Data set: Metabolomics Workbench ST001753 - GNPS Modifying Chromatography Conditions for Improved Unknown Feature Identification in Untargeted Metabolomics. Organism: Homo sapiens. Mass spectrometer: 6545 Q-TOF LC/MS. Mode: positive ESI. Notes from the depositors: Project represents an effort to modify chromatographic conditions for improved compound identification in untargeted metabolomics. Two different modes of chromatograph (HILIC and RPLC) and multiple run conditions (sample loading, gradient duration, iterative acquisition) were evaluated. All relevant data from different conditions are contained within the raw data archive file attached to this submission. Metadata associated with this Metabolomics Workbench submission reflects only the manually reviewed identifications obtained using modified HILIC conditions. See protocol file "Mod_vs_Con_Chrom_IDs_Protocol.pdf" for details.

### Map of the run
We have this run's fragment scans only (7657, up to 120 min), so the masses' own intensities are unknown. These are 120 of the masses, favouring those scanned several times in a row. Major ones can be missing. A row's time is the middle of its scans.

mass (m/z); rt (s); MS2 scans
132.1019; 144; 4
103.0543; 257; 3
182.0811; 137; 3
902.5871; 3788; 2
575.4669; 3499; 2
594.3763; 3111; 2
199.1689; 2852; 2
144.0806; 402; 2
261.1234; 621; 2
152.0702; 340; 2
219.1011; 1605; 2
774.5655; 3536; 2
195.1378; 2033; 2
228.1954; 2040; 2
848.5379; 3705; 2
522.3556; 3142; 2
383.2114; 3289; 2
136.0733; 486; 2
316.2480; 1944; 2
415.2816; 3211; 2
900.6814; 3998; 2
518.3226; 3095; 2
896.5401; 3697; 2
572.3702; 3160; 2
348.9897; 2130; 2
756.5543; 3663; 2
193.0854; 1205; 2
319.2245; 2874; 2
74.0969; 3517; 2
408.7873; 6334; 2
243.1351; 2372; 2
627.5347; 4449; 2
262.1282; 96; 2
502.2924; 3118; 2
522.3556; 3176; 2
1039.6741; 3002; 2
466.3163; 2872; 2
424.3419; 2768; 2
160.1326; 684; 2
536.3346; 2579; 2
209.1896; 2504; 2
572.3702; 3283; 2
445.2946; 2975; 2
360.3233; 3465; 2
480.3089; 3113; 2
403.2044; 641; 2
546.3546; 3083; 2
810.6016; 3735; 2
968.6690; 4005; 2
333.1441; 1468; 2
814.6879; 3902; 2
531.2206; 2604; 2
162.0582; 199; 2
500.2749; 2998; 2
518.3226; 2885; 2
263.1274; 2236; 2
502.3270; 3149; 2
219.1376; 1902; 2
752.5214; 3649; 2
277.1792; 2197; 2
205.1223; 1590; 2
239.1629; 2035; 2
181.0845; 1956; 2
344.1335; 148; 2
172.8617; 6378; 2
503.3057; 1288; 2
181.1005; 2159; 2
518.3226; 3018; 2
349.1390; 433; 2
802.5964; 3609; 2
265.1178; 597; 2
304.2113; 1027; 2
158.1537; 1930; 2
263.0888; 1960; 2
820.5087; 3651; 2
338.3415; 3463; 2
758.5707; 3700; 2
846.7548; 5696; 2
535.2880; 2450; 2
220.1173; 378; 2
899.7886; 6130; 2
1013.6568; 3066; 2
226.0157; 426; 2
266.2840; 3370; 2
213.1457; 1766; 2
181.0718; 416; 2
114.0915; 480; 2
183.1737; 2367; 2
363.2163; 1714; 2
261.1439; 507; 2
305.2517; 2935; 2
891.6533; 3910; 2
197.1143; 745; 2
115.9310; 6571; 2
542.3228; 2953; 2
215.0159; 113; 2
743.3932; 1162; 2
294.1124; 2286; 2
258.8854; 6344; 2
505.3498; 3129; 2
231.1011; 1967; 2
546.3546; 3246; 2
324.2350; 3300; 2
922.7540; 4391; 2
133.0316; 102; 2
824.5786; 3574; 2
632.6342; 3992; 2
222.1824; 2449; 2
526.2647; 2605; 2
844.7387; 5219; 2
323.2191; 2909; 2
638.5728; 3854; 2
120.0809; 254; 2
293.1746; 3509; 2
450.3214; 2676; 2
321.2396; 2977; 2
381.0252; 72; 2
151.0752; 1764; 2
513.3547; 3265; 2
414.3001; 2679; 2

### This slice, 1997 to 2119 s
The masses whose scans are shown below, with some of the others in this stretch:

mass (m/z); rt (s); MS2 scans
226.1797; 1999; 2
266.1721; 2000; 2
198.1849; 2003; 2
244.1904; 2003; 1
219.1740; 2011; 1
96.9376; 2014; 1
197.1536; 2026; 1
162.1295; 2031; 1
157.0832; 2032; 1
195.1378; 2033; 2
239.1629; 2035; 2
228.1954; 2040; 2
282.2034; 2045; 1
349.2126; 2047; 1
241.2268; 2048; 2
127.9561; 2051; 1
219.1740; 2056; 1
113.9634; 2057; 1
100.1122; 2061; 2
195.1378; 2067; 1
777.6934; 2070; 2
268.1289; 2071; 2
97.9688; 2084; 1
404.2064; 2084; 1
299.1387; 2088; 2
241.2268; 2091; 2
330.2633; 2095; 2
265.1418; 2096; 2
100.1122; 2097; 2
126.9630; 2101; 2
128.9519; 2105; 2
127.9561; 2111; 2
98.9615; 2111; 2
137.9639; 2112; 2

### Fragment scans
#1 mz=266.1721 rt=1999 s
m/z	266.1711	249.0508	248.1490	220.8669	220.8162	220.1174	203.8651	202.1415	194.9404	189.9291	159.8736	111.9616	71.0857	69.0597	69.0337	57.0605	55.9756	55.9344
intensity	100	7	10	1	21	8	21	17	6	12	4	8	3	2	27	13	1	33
Composition C13H25NNaO3+; not identified further. Another ion of the same compound would help confirm this.

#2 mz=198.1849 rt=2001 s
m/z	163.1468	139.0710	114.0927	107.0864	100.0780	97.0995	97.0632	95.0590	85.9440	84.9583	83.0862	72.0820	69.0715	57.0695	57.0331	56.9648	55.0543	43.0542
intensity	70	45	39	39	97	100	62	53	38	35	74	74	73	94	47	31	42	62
Likely formula C12H23NO ([M+H]+, ion C12H24NO+). Much of the strong signal is not assigned to this ion.

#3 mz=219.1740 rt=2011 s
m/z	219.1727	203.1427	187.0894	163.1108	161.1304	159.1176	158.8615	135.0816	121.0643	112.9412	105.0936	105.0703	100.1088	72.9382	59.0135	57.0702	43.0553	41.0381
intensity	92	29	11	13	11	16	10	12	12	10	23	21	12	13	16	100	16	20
Likely formula C15H22O ([M+H]+, ion C15H23O+). Confidence 0.74.
Assigned peaks: 219.1727 = C15H23O+ (precursor) | 203.1427 = C14H19O+ (loss of CH4) | 163.1108 = C11H15O+ (loss of C4H8) | 121.0643 = C8H9O+ (loss of C7H14) | 105.0703 = C8H9+ | 57.0702 = C4H9+ | 41.0381 = C3H5+

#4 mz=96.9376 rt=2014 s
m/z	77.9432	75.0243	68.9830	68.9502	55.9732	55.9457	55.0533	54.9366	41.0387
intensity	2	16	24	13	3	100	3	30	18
Reads as inorganic or metal-containing ion. Confidence 0.80.

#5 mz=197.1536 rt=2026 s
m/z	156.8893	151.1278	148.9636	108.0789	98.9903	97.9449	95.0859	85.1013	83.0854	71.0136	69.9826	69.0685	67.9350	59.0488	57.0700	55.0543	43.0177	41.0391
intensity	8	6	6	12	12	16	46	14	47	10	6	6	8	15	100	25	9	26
Composition C12H21O2+; not identified further. Confidence 0.99.
Possible structures for C12H20O2 [M+H]+ (probability): Linalyl acetate, C=CC(C)(CCC=C(C)C)OC(C)=O, p=0.07 | 4,6-dimethyldeca-2,4-dienoic acid, CCCCC(C)C=C(C)C=CC(=O)O, p=0.04 | not listed, p=0.89
Assigned peaks: 95.0859 = C7H11+ | 85.1013 = C6H13+ | 83.0854 = C6H11+ | 71.0136 = C3H3O2+ | 59.0488 = C3H7O+ | 57.0700 = C4H9+ | 55.0543 = C4H7+ | 43.0177 = C2H3O+ | 41.0391 = C3H5+

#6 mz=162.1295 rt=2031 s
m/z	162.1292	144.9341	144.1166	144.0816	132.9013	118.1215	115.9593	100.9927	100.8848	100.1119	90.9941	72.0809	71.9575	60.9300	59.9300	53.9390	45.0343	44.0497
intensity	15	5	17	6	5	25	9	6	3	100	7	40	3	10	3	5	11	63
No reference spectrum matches. No confident formula. Low-mass fragments fit 100.1119 C6H14N+, 72.0809 C4H10N+, 44.0497 C2H6N+.

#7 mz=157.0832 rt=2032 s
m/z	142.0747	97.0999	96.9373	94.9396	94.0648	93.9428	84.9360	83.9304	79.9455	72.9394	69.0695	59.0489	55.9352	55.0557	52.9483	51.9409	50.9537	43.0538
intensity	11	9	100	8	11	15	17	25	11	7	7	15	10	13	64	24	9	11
Reads as inorganic or metal-containing ion. Confidence 0.80.

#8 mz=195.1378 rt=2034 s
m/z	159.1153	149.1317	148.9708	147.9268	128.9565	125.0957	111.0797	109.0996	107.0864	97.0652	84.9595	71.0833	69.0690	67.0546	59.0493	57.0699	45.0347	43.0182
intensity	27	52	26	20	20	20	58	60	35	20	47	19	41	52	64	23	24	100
Composition C12H19O2+; not identified further. Confidence 0.99.
Assigned peaks: 149.1317 = C11H17+ (loss of CH2O2) | 125.0957 = C8H13O+ (loss of C4H6O) | 111.0797 = C7H11O+ (loss of C5H8O) | 97.0652 = C6H9O+ (loss of C6H10O) | 69.0690 = C5H9+ | 67.0546 = C5H7+ | 59.0493 = C3H7O+ | 57.0699 = C4H9+ | 43.0182 = C2H3O+

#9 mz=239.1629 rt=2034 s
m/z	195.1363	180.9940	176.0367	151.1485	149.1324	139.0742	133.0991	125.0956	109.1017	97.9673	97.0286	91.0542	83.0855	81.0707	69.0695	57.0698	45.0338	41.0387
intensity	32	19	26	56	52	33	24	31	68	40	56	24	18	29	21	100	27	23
Tentative composition C14H23O3+. Confidence 0.66.
Assigned peaks: 151.1485 = C11H19+ (loss of C3H4O3) | 149.1324 = C11H17+ (loss of C3H6O3) | 139.0742 = C8H11O2+ | 125.0956 = C8H13O+ | 109.1017 = C8H13+ | 97.0286 = C5H5O2+ | 91.0542 = C7H7+ | 83.0855 = C6H11+ | 81.0707 = C6H9+ | 69.0695 = C5H9+ | 57.0698 = C4H9+ | 45.0338 = C2H5O+ | 41.0387 = C3H5+

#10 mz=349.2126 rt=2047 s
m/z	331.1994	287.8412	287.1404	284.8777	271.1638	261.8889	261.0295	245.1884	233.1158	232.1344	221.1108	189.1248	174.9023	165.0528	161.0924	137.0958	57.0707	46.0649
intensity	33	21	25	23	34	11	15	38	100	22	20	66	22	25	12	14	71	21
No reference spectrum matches. No confident formula. Low-mass fragments fit 57.0707 C4H9+, 46.0649 C2H8N+.

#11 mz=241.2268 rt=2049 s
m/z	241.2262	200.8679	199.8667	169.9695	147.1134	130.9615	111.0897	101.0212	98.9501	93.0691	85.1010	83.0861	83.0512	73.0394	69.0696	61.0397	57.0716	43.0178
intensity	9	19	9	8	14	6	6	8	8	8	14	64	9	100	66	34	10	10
Tentative composition C14H29N2O+. Confidence 0.66.
Assigned peaks: 241.2262 = C14H29N2O+ (precursor) | 93.0691 = C7H9+ | 85.1010 = C6H13+ | 83.0861 = C6H11+ | 73.0394 = C2H5N2O+ | 69.0696 = C5H9+ | 43.0178 = C2H3O+

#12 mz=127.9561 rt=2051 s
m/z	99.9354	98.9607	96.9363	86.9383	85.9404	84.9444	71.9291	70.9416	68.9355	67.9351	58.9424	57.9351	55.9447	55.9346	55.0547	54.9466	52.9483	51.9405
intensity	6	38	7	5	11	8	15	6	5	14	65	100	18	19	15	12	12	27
Reads as inorganic or metal-containing ion. Confidence 0.80.

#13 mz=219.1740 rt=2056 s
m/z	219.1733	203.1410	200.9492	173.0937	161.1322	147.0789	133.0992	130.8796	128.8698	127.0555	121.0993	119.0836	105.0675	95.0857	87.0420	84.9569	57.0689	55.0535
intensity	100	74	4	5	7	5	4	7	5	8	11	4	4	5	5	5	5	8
Composition C15H23O+; not identified further.

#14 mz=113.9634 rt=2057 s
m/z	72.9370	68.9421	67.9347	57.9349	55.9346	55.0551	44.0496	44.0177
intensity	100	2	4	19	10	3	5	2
Reads as inorganic or metal-containing ion. Confidence 0.80.

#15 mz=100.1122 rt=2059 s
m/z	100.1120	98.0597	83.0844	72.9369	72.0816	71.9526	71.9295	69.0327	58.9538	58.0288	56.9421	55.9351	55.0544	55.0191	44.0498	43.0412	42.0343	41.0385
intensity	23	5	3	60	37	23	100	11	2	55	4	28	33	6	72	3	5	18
Likely formula C6H13N ([M+H]+, ion C6H14N+). Much of the strong signal is not assigned to this ion.

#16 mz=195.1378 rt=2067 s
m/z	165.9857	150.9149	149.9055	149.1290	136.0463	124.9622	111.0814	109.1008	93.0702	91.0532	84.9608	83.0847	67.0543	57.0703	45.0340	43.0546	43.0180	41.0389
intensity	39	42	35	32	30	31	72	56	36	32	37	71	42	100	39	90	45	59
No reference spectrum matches. No confident formula. Low-mass fragments fit 109.1008 C8H13+, 93.0702 C7H9+, 91.0532 C7H7+, 83.0847 C6H11+, 67.0543 C5H7+, 57.0703 C4H9+, 45.0340 C2H5O+, 43.0546 C3H7+, 43.0180 C2H3O+, 41.0389 C3H5+.

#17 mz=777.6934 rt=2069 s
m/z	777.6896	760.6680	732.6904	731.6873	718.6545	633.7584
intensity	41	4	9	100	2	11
Composition C47H94NaO6+; not identified further. Confidence 0.92.
Assigned peaks: 777.6896 = C47H94NaO6+ (precursor) | 731.6873 = C46H92NaO4+ (loss of CH2O2)

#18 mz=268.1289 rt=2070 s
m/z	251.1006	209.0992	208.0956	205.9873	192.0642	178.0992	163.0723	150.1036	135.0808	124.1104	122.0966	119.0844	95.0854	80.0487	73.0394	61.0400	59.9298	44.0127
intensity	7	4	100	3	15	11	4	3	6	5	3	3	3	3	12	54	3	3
Likely formula C12H17N3O4 ([M+H]+, ion C12H18N3O4+). Confidence 0.75.
Assigned peaks: 208.0956 = C11H14NO3+ (loss of CH4N2O) | 192.0642 = C10H10NO3+ (loss of C2H8N2O) | 178.0992 = C11H14O2+• | 135.0808 = C9H11O+ | 73.0394 = C2H5N2O+

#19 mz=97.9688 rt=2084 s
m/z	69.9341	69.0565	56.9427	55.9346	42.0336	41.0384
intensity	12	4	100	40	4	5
Reads as inorganic or metal-containing ion. Confidence 0.80.

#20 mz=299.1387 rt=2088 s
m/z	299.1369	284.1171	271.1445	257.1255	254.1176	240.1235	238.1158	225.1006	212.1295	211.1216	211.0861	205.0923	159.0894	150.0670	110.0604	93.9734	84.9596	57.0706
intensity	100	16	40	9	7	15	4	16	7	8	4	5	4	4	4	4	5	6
Likely formula C17H18N2O3 ([M+H]+, ion C17H19N2O3+). Confidence 0.76.
Assigned peaks: 299.1369 = C17H19N2O3+ (precursor) | 271.1445 = C16H19N2O2+ (loss of CO) | 254.1176 = C16H16NO2+ (loss of CH3NO) | 225.1006 = C14H13N2O+ (loss of C3H6O2) | 212.1295 = C14H16N2+• | 211.1216 = C14H15N2+ (loss of C3H4O3) | 211.0861 = C13H11N2O+ (loss of C4H8O2) | 150.0670 = C9H10O2+• | 110.0604 = C6H8NO+ | 57.0706 = C4H9+

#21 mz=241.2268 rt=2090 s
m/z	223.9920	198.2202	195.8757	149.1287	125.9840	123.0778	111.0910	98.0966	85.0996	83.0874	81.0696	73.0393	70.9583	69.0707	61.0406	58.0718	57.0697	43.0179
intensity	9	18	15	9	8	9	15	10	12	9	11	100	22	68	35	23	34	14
Likely formula C14H28N2O ([M+H]+, ion C14H29N2O+). Confidence 0.74.
Assigned peaks: 198.2202 = C13H28N+ (loss of HNCO) | 111.0910 = C6H11N2+ | 98.0966 = C6H12N+ | 81.0696 = C6H9+ | 73.0393 = C2H5N2O+ | 69.0707 = C5H9+ | 57.0697 = C4H9+ | 43.0179 = C2H3O+

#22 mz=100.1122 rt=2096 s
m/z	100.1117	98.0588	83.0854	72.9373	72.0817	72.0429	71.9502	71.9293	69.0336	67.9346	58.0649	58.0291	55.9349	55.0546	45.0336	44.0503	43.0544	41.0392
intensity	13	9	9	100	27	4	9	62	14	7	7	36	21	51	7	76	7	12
Likely formula C6H13N ([M+H]+, ion C6H14N+). Much of the strong signal is not assigned to this ion.

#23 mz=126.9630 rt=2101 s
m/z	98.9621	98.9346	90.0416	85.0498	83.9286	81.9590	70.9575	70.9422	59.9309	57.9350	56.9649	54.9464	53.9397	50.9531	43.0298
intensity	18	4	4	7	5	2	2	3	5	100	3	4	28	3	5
Reads as inorganic or metal-containing ion. Confidence 0.80.

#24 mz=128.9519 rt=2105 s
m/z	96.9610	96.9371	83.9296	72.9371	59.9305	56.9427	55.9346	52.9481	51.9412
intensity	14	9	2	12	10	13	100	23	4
Reads as inorganic or metal-containing ion. Confidence 0.80.

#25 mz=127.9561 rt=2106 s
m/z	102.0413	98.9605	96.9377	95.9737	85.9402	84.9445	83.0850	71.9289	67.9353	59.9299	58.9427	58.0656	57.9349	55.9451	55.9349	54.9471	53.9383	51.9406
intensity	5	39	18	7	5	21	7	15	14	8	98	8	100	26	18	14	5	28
Reads as inorganic or metal-containing ion. Confidence 0.80.

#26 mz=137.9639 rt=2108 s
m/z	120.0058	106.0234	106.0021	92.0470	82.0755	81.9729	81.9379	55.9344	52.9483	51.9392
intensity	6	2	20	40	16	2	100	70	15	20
Reads as inorganic or metal-containing ion. Confidence 0.80.

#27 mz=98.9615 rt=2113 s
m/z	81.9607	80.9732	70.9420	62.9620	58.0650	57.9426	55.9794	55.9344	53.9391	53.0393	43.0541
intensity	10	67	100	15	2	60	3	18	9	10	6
Reads as inorganic or metal-containing ion. Confidence 0.80.

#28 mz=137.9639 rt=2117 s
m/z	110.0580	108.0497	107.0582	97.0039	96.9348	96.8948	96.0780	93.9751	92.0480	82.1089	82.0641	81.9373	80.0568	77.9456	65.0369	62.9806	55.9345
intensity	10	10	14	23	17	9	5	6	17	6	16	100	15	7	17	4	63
Reads as inorganic or metal-containing ion. This scan alone may not settle the call. Confidence 0.78.

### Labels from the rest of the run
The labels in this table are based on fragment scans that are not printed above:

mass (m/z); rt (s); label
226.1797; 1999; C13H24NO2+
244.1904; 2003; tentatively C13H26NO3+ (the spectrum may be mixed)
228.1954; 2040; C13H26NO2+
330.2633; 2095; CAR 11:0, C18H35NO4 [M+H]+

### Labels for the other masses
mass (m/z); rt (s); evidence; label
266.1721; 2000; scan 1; probably C13H25NNaO3+
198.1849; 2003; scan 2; probably C12H23NO [M+H]+ (the spectrum may be mixed)
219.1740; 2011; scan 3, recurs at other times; probably C15H22O [M+H]+ (perhaps background, or a peak's tail)
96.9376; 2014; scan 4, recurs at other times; probably an inorganic or metal-containing ion (perhaps background, or a peak's tail)
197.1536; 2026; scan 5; C12H21O2+
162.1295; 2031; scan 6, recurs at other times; unassigned (perhaps background, or a peak's tail)
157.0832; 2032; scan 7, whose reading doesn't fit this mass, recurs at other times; unassigned (perhaps background, or a peak's tail)
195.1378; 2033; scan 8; C12H19O2+
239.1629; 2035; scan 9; tentatively C14H23O3+
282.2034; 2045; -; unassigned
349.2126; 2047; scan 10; unassigned
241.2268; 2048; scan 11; tentatively C14H29N2O+
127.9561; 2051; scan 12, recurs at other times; probably an inorganic or metal-containing ion (perhaps background, or a peak's tail)
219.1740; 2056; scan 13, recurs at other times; probably C15H23O+ (perhaps background, or a peak's tail)
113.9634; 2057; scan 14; probably an inorganic or metal-containing ion
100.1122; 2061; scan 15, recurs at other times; probably C6H13N [M+H]+ (the spectrum may be mixed) (perhaps background, or a peak's tail)
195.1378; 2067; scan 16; unassigned
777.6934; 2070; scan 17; C47H94NaO6+
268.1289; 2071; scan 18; probably C12H17N3O4 [M+H]+
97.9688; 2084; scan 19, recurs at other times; probably an inorganic or metal-containing ion (perhaps background, or a peak's tail)
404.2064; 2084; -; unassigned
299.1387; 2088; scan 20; probably C17H18N2O3 [M+H]+
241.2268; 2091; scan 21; probably C14H28N2O [M+H]+
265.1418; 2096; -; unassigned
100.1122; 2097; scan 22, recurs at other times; probably C6H13N [M+H]+ (the spectrum may be mixed) (perhaps background, or a peak's tail)
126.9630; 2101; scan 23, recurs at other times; probably an inorganic or metal-containing ion (perhaps background, or a peak's tail)
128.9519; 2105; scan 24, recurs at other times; probably an inorganic or metal-containing ion (perhaps background, or a peak's tail)
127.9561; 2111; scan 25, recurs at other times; probably an inorganic or metal-containing ion (perhaps background, or a peak's tail)
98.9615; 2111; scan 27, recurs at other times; probably an inorganic or metal-containing ion (perhaps background, or a peak's tail)
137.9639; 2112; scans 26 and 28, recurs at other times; probably an inorganic or metal-containing ion (perhaps background, or a peak's tail)